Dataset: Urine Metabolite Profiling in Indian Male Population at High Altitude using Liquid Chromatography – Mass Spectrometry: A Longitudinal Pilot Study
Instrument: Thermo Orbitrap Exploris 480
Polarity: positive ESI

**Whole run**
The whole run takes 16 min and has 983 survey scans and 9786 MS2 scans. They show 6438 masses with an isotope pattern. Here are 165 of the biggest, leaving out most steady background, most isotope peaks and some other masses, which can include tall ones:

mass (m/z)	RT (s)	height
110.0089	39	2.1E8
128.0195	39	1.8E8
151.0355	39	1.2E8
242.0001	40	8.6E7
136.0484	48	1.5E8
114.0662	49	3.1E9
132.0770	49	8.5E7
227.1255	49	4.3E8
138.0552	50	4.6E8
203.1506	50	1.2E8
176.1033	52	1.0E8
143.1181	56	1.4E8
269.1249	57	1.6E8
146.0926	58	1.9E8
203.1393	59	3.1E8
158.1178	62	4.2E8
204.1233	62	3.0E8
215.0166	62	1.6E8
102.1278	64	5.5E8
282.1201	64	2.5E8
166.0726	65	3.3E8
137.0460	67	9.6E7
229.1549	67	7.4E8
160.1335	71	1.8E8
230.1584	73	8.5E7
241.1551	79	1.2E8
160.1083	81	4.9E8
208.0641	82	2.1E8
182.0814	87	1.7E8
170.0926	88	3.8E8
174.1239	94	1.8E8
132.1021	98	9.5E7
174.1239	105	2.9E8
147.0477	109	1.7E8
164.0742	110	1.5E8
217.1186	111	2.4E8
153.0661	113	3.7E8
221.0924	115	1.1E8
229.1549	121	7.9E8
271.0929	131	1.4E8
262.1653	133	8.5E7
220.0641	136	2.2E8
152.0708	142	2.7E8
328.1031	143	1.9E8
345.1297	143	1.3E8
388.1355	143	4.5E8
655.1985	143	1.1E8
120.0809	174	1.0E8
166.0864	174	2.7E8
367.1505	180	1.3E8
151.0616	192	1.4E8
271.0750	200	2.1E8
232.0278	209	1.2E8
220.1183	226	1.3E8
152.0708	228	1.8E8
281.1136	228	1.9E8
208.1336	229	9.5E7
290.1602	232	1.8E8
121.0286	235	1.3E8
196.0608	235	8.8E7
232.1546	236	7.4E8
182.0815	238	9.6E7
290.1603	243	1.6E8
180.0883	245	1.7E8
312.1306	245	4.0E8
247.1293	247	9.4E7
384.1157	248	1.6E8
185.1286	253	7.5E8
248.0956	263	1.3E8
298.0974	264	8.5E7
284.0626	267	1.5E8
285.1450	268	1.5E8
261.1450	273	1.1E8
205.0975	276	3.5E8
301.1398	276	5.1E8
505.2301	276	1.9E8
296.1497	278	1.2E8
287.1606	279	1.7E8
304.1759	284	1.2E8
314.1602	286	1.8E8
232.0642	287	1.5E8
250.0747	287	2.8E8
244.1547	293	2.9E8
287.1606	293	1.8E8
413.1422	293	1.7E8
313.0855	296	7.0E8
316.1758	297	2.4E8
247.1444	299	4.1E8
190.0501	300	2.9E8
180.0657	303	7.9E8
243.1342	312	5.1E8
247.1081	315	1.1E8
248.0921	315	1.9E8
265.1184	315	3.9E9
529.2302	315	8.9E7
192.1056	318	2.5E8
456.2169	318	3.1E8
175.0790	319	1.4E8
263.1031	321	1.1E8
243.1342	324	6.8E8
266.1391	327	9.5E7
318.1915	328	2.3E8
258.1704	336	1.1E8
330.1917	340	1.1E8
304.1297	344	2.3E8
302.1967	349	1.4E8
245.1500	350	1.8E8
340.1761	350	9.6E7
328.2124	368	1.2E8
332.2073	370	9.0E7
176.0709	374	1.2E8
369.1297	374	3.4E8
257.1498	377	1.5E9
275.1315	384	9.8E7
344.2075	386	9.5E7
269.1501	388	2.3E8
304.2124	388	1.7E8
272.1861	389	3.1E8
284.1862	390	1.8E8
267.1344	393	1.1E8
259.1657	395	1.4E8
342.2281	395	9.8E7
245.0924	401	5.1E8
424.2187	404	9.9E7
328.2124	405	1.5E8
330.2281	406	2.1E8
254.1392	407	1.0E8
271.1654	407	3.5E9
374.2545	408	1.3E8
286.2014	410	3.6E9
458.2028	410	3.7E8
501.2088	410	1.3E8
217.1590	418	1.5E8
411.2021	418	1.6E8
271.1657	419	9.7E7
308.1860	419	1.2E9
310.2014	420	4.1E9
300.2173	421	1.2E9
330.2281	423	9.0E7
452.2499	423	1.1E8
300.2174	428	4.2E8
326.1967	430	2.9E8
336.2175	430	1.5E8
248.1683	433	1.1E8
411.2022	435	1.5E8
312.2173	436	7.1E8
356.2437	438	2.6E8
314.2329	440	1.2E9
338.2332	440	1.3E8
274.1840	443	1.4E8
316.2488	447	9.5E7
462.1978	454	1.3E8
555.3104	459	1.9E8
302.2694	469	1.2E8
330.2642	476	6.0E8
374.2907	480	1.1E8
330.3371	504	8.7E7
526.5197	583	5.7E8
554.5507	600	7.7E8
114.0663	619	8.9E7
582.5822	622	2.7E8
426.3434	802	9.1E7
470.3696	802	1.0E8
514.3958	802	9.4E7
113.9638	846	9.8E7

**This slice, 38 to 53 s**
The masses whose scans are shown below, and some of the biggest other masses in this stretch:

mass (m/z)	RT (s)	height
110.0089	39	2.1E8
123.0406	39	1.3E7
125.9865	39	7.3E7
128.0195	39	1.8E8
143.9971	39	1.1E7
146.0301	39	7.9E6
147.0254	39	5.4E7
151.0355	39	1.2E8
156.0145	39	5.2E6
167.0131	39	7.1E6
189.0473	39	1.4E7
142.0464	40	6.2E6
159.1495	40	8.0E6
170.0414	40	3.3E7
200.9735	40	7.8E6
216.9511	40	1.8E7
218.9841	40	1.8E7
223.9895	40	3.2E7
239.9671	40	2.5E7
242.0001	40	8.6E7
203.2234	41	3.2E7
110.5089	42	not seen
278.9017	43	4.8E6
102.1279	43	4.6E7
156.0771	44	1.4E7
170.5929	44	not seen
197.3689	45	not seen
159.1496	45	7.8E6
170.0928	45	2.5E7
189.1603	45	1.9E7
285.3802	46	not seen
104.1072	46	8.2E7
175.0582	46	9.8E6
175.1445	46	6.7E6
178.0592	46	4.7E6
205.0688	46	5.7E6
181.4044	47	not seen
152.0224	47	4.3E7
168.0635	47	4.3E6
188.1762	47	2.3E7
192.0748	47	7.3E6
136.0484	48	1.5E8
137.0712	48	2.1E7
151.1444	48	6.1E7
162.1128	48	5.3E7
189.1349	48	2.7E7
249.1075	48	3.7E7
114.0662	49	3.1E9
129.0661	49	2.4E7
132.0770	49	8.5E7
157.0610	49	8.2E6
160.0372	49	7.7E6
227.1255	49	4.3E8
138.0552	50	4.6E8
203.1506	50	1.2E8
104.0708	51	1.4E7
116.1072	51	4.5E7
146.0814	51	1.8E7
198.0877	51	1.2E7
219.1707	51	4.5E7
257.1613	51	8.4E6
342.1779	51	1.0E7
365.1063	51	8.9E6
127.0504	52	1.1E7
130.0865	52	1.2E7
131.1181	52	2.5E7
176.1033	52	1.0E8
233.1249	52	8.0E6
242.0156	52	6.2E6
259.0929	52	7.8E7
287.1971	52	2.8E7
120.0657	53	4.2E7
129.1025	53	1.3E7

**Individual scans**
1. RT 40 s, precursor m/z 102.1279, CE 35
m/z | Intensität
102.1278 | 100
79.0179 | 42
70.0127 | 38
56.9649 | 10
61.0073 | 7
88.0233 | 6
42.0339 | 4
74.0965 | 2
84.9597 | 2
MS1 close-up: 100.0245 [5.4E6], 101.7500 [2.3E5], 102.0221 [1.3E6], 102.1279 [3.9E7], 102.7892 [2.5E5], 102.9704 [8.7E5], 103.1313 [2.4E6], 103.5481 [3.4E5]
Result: Composition C6H16N+; not identified further. This scan alone may not settle the call.

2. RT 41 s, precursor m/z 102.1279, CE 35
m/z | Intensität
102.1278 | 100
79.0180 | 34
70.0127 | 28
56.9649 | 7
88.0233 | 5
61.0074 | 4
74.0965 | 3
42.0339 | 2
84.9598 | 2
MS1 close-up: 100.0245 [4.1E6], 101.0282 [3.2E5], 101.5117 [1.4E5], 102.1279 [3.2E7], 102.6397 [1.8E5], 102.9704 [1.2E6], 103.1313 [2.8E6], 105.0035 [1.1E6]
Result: Composition C6H16N+; not identified further. This scan alone may not settle the call.

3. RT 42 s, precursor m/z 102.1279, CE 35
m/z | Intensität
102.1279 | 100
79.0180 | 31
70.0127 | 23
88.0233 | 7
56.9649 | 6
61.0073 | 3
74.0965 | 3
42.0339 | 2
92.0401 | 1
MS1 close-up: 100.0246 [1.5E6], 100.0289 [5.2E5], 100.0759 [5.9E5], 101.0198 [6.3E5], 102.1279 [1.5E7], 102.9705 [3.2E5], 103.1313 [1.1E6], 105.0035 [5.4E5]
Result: Composition C6H16N+; not identified further. This scan alone may not settle the call.

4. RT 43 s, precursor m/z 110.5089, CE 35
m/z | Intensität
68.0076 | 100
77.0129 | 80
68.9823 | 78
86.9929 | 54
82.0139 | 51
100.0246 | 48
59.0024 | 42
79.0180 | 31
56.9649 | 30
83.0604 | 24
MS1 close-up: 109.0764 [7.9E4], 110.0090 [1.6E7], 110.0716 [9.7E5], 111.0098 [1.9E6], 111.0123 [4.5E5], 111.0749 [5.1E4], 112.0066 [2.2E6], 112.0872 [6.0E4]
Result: Unassigned.

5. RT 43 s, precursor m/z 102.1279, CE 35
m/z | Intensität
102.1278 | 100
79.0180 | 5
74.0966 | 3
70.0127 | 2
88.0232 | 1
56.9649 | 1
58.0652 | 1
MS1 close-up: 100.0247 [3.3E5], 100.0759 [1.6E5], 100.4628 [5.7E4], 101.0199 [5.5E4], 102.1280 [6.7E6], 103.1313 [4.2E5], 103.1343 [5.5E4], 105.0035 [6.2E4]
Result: Mass differences fit C2H4 to 74.0966. Composition C6H16N+; not identified further. This scan alone may not settle the call.

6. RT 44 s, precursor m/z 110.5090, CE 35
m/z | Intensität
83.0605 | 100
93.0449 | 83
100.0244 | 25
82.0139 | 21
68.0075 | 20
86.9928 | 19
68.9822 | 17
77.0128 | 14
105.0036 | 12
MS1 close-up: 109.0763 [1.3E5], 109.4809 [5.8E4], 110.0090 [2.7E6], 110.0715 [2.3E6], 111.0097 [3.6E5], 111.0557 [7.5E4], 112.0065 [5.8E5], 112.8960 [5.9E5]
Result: No annotation.

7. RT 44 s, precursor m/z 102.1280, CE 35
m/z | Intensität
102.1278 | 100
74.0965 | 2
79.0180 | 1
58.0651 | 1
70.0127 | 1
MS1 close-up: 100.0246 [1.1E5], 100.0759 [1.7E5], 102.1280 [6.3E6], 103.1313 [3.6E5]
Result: Mass differences fit C2H4 to 74.0965. C6H16N+; most likely C6H15N as [M+H]+. No structure assigned. (p = 0.88). Class: Organonitrogen compounds.
Structure candidates for C6H15N [M+H]+, most likely first: Triethylamine, CCN(CC)CC (0.41) | hexylamine, CCCCCCN (0.13) | not listed (0.46)

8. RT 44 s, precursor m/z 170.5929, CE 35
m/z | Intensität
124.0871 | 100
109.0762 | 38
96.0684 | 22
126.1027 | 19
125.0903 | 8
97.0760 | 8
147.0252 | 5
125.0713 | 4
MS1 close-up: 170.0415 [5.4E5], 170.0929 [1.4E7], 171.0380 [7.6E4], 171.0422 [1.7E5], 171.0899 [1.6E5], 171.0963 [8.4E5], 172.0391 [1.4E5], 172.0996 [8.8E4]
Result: No annotation.

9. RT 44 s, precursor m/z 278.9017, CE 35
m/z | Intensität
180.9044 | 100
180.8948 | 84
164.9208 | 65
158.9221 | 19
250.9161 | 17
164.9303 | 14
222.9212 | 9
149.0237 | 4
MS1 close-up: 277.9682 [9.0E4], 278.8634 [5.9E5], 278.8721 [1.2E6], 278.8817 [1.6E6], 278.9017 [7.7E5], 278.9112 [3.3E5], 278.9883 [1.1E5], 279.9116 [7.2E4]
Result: Likely inorganic or metal-containing ion. (p = 0.80) The spectrum may be mixed.

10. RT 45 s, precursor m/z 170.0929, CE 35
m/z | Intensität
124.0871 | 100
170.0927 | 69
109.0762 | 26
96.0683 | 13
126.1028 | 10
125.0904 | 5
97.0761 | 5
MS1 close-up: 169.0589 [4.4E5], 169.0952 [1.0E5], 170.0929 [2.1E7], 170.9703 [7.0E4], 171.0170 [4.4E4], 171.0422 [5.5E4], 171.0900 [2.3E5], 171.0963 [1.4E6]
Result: Mass differences fit CH2O2 to 124.0871. Tentatively 3-methylhistidine, Cn1cncc1CC(N)C(=O)O (C7H11N3O2, [M+H]+). (p = 0.58). Class: Carboxylic acids and derivatives.
Structure candidates for C7H11N3O2 [M+H]+, most likely first: 3-methylhistidine, Cn1cncc1CC(N)C(=O)O (0.58) | 1-Methyl-L-histidine, Cn1cnc(CC(N)C(=O)O)c1 (0.19) | not listed (0.23)

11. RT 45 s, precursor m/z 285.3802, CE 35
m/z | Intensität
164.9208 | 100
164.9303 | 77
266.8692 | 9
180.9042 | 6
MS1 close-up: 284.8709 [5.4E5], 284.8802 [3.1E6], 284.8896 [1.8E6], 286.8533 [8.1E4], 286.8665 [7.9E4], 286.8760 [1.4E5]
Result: Likely inorganic or metal-containing ion. (p = 0.80)

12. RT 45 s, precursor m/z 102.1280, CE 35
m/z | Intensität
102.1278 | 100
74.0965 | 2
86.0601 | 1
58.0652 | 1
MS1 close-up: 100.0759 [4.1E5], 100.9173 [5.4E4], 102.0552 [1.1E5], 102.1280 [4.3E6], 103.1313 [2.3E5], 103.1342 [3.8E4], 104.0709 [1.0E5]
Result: Mass differences fit C2H4 to 74.0965. C6H16N+; most likely C6H15N as [M+H]+. No structure assigned. (p = 0.88). Class: Organonitrogen compounds.
Structure candidates for C6H15N [M+H]+, most likely first: Triethylamine, CCN(CC)CC (0.47) | hexylamine, CCCCCCN (0.14) | not listed (0.39)

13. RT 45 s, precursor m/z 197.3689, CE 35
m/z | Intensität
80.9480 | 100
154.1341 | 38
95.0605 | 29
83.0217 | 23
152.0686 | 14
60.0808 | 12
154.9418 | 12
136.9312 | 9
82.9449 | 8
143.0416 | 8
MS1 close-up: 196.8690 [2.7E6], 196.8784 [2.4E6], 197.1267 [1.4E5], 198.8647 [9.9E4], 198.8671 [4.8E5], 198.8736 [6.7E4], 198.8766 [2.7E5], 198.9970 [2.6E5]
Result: Not annotated.

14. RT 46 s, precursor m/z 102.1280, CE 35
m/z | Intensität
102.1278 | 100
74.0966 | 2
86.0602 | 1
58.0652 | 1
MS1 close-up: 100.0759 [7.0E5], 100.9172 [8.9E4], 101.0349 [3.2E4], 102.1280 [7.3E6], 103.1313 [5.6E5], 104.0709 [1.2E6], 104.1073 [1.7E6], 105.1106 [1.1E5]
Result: Mass differences fit C2H4 to 74.0966. C6H16N+; most likely C6H15N as [M+H]+. No structure assigned. (p = 0.78). Class: Organonitrogen compounds.
Structure candidates for C6H15N [M+H]+, most likely first: Triethylamine, CCN(CC)CC (0.41) | hexylamine, CCCCCCN (0.19) | not listed (0.40)

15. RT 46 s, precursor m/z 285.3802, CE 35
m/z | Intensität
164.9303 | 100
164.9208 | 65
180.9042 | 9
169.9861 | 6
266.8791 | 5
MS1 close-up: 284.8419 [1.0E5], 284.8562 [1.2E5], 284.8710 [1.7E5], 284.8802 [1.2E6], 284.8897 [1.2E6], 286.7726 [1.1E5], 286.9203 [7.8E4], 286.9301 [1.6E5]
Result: Likely inorganic or metal-containing ion. (p = 0.80)

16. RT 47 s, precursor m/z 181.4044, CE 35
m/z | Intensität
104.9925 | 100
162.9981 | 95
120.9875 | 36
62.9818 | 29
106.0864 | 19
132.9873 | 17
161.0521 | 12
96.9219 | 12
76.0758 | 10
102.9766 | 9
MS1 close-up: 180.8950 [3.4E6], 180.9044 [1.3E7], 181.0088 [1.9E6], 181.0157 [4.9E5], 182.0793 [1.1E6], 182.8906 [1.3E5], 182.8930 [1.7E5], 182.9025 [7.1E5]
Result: Unassigned.

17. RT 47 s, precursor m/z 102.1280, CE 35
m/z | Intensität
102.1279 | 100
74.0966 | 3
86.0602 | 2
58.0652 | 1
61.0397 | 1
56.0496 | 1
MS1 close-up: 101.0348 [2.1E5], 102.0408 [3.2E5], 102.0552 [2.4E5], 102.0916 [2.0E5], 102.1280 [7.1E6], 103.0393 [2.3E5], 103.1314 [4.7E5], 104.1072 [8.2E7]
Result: Mass differences fit C2H4 to 74.0966. C6H16N+; most likely C6H15N as [M+H]+. No structure assigned. (p = 0.78). Class: Organonitrogen compounds.
Structure candidates for C6H15N [M+H]+, most likely first: Triethylamine, CCN(CC)CC (0.41) | hexylamine, CCCCCCN (0.14) | methanidyl(pentan-2-yl)azanium, [CH2-][NH2+]C(C)CCC (0.05) | not listed (0.40)

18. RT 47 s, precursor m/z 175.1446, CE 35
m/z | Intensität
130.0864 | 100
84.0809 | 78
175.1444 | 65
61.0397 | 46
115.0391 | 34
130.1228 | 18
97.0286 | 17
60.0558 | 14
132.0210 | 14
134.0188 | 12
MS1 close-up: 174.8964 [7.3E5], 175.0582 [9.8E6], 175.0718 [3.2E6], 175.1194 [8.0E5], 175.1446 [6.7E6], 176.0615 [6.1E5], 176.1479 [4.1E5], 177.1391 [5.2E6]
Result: Mass differences fit C2H7N to 130.0864, C3H9NO2 to 84.0809. C8H19N2O2+; most likely C8H18N2O2 as [M+H]+. No structure assigned. (p = 0.78) Class: Carboxylic acids and derivatives. The spectrum may be mixed.

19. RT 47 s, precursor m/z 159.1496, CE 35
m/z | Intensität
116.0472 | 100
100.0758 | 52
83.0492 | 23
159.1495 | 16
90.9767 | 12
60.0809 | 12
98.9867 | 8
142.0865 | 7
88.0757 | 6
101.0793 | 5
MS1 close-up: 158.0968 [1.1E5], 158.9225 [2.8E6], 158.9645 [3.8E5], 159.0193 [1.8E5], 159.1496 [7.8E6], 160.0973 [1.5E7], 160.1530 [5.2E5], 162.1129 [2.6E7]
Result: Mass differences fit C3H9N to 100.0758. Best ion formula, uncertain: C8H19N2O+. The call may need more than this one scan. Much of the strong signal is not assigned to this ion.

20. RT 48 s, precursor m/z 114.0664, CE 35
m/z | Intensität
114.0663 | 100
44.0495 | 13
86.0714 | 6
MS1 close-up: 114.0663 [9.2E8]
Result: Mass differences fit CO to 86.0714. Composition C4H8N3O+; not identified further. Possibly formed in the source. (p = 1.00)

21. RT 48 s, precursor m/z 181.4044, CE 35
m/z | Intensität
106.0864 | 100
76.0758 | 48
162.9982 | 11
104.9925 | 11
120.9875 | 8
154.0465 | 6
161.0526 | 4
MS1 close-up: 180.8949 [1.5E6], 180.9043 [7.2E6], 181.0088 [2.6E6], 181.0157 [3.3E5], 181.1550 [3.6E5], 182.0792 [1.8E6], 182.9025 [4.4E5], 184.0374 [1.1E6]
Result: Unassigned.

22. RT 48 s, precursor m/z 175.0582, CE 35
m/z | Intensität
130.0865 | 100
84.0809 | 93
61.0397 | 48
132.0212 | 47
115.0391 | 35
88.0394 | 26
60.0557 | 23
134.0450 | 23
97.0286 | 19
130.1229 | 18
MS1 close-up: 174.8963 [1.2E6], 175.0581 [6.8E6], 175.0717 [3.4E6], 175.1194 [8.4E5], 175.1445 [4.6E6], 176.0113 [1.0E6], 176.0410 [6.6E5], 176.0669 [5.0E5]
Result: No confident match or formula. The spectrum may be mixed.

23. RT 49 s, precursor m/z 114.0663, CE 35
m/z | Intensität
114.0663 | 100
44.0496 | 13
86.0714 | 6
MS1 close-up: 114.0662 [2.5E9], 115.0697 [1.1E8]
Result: Mass differences fit CO to 86.0714. Composition C4H8N3O+; not identified further. Possibly formed in the source. (p = 1.00)

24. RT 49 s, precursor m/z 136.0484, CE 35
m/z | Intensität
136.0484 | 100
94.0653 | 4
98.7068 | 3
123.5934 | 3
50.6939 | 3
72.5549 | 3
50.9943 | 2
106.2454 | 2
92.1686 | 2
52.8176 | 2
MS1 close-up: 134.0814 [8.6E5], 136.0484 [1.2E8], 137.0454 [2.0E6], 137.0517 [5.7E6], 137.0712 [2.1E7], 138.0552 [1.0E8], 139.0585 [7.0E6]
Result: Elutes with scan 20, and together they fit one molecule, C4H7N3O, as [M+H]+ there and [M+Na]+ here. That would make the ion C4H7N3NaO+.

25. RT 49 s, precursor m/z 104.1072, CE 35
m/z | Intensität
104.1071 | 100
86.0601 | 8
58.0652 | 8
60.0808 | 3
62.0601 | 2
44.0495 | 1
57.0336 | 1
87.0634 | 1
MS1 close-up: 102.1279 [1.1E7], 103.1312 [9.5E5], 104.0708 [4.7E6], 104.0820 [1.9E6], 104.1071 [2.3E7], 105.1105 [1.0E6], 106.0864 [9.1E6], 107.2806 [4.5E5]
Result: Mass differences fit C3H6 to 62.0601, C2H6O to 58.0652. Composition C5H14NO+; not identified further. (p = 1.00) Class: Organonitrogen compounds.

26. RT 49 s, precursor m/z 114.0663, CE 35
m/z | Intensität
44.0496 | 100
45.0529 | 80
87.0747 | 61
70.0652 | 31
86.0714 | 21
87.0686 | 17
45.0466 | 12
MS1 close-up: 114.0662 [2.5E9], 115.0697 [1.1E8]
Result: Mass differences fit CO to 86.0714. Composition C4H8N3O+; not identified further. Possibly formed in the source. Much of the strong signal is not assigned to this ion.

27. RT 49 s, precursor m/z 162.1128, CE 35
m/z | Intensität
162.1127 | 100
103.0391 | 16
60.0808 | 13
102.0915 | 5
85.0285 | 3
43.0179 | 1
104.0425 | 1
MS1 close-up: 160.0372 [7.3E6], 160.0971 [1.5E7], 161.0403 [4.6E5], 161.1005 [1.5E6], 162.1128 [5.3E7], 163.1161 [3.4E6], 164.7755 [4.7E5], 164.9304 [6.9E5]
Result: Composition C7H16NO3+; not identified further. (p = 1.00)

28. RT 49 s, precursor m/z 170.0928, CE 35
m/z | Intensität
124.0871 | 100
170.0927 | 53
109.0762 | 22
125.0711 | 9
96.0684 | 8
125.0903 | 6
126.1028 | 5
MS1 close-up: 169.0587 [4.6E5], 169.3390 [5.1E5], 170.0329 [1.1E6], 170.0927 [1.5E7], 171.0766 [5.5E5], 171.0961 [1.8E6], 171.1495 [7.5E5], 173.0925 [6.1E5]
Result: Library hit: 1-Methyl-L-histidine; C7H11N3O2; [M+H]+; Cn1cnc(CC(N)C(=O)O)c1. The spectrum does not separate it from 3-methylhistidine (Cn1cncc1CC(N)C(=O)O). (Organic acids and derivatives / Carboxylic acids and derivatives)

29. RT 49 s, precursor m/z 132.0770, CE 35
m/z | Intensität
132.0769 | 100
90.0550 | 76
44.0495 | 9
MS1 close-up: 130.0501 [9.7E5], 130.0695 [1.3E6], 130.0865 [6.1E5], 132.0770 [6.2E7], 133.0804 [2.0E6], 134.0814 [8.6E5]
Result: Level 2: Creatine | C4H9N3O2 | [M+H]+ | CN(CC(=O)O)C(=N)N. Compound class: Organic acids and derivatives > Carboxylic acids and derivatives.

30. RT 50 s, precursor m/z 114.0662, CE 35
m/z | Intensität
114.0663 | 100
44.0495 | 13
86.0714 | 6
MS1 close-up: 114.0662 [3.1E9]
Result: Comes out with scan 29, and the two masses fit one molecule, C4H9N3O2, as [M+H]+ there and [M+H-H2O]+ here. That would make the ion C4H8N3O+.

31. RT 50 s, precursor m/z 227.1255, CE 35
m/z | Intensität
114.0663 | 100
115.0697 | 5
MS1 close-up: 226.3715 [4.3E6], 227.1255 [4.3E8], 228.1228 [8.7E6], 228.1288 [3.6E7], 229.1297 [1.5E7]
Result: Elutes with scan 20, and the two masses fit one molecule, C4H7N3O, as [M+H]+ there and [2M+H]+ here. That would make the ion C8H15N6O2+.

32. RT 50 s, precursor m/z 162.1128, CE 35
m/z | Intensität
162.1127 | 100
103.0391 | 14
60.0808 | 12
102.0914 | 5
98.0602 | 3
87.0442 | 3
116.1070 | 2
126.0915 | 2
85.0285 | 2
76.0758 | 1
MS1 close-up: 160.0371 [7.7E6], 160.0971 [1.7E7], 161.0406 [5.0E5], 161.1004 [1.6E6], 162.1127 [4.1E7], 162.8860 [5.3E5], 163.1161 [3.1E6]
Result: Composition C7H16NO3+; not identified further. (p = 1.00)

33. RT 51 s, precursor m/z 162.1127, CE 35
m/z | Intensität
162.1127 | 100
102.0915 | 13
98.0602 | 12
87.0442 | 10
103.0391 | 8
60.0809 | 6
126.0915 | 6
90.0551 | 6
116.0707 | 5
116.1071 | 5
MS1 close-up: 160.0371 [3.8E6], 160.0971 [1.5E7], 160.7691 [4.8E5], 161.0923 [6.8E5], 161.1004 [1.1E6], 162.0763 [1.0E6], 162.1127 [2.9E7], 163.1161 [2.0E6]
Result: Composition C7H16NO3+; not identified further. (p = 1.00)

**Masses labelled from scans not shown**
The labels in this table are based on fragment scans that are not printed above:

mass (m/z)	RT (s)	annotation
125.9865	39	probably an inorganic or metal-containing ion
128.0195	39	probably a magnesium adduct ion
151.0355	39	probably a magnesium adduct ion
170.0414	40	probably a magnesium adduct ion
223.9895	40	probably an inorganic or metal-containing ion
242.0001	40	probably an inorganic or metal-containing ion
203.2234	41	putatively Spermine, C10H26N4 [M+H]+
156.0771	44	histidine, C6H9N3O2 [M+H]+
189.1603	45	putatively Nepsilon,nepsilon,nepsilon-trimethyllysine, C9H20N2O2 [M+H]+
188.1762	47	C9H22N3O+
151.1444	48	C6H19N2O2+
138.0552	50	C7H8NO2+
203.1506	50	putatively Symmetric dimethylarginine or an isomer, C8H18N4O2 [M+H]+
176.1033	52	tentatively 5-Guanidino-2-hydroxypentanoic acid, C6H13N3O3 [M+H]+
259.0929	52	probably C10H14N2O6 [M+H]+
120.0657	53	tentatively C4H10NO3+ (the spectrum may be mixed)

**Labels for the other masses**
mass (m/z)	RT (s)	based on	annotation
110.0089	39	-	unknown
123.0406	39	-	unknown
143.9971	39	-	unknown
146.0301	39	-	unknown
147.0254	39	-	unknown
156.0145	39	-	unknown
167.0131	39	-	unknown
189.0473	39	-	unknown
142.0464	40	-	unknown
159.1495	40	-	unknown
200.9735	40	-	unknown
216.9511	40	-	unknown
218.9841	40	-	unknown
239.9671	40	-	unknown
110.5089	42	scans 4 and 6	unknown
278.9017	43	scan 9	probably an inorganic or metal-containing ion
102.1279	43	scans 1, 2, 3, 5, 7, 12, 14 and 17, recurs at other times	probably C6H15N [M+H]+ (perhaps background, or a peak's tail)
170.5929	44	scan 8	unknown
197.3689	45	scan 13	unknown
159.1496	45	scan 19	tentatively C8H19N2O+ (the spectrum may be mixed)
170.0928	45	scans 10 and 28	putatively 1-Methyl-L-histidine or an isomer, C7H11N3O2 [M+H]+
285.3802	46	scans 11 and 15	probably an inorganic or metal-containing ion (not in the survey scan, so doubtful)
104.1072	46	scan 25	C5H14NO+
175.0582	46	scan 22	unknown
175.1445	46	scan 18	probably C8H18N2O2 [M+H]+ (the spectrum may be mixed)
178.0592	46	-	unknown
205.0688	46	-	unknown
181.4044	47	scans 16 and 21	unknown
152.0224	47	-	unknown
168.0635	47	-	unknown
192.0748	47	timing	probably [M+Na]+ of the molecule that gives 170.0928 (putatively 1-Methyl-L-histidine or an isomer)
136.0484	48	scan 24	probably C4H7N3NaO+
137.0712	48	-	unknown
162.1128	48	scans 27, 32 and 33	C7H16NO3+
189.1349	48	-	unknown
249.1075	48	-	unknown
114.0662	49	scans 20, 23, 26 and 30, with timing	probably [M+H-H2O]+ of the molecule that gives 132.0770 (putatively Creatine)
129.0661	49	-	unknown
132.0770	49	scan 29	putatively Creatine, C4H9N3O2 [M+H]+
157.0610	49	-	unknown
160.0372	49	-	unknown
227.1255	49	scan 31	C8H15N6O2+
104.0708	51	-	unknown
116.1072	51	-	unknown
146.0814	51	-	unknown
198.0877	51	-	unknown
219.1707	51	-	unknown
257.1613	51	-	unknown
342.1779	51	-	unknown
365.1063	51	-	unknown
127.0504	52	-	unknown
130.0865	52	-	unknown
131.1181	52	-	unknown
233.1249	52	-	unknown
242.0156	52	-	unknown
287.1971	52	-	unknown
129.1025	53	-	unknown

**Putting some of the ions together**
- At 45 s, 2 masses probably come from one molecule, putatively 1-Methyl-L-histidine or an isomer (C7H11N3O2): 170.0928 [M+H]+ and 192.0748 [M+Na]+.
- At 49 s, 2 masses probably come from one molecule, putatively Creatine (C4H9N3O2): 132.0770 [M+H]+ and 114.0662 [M+H-H2O]+.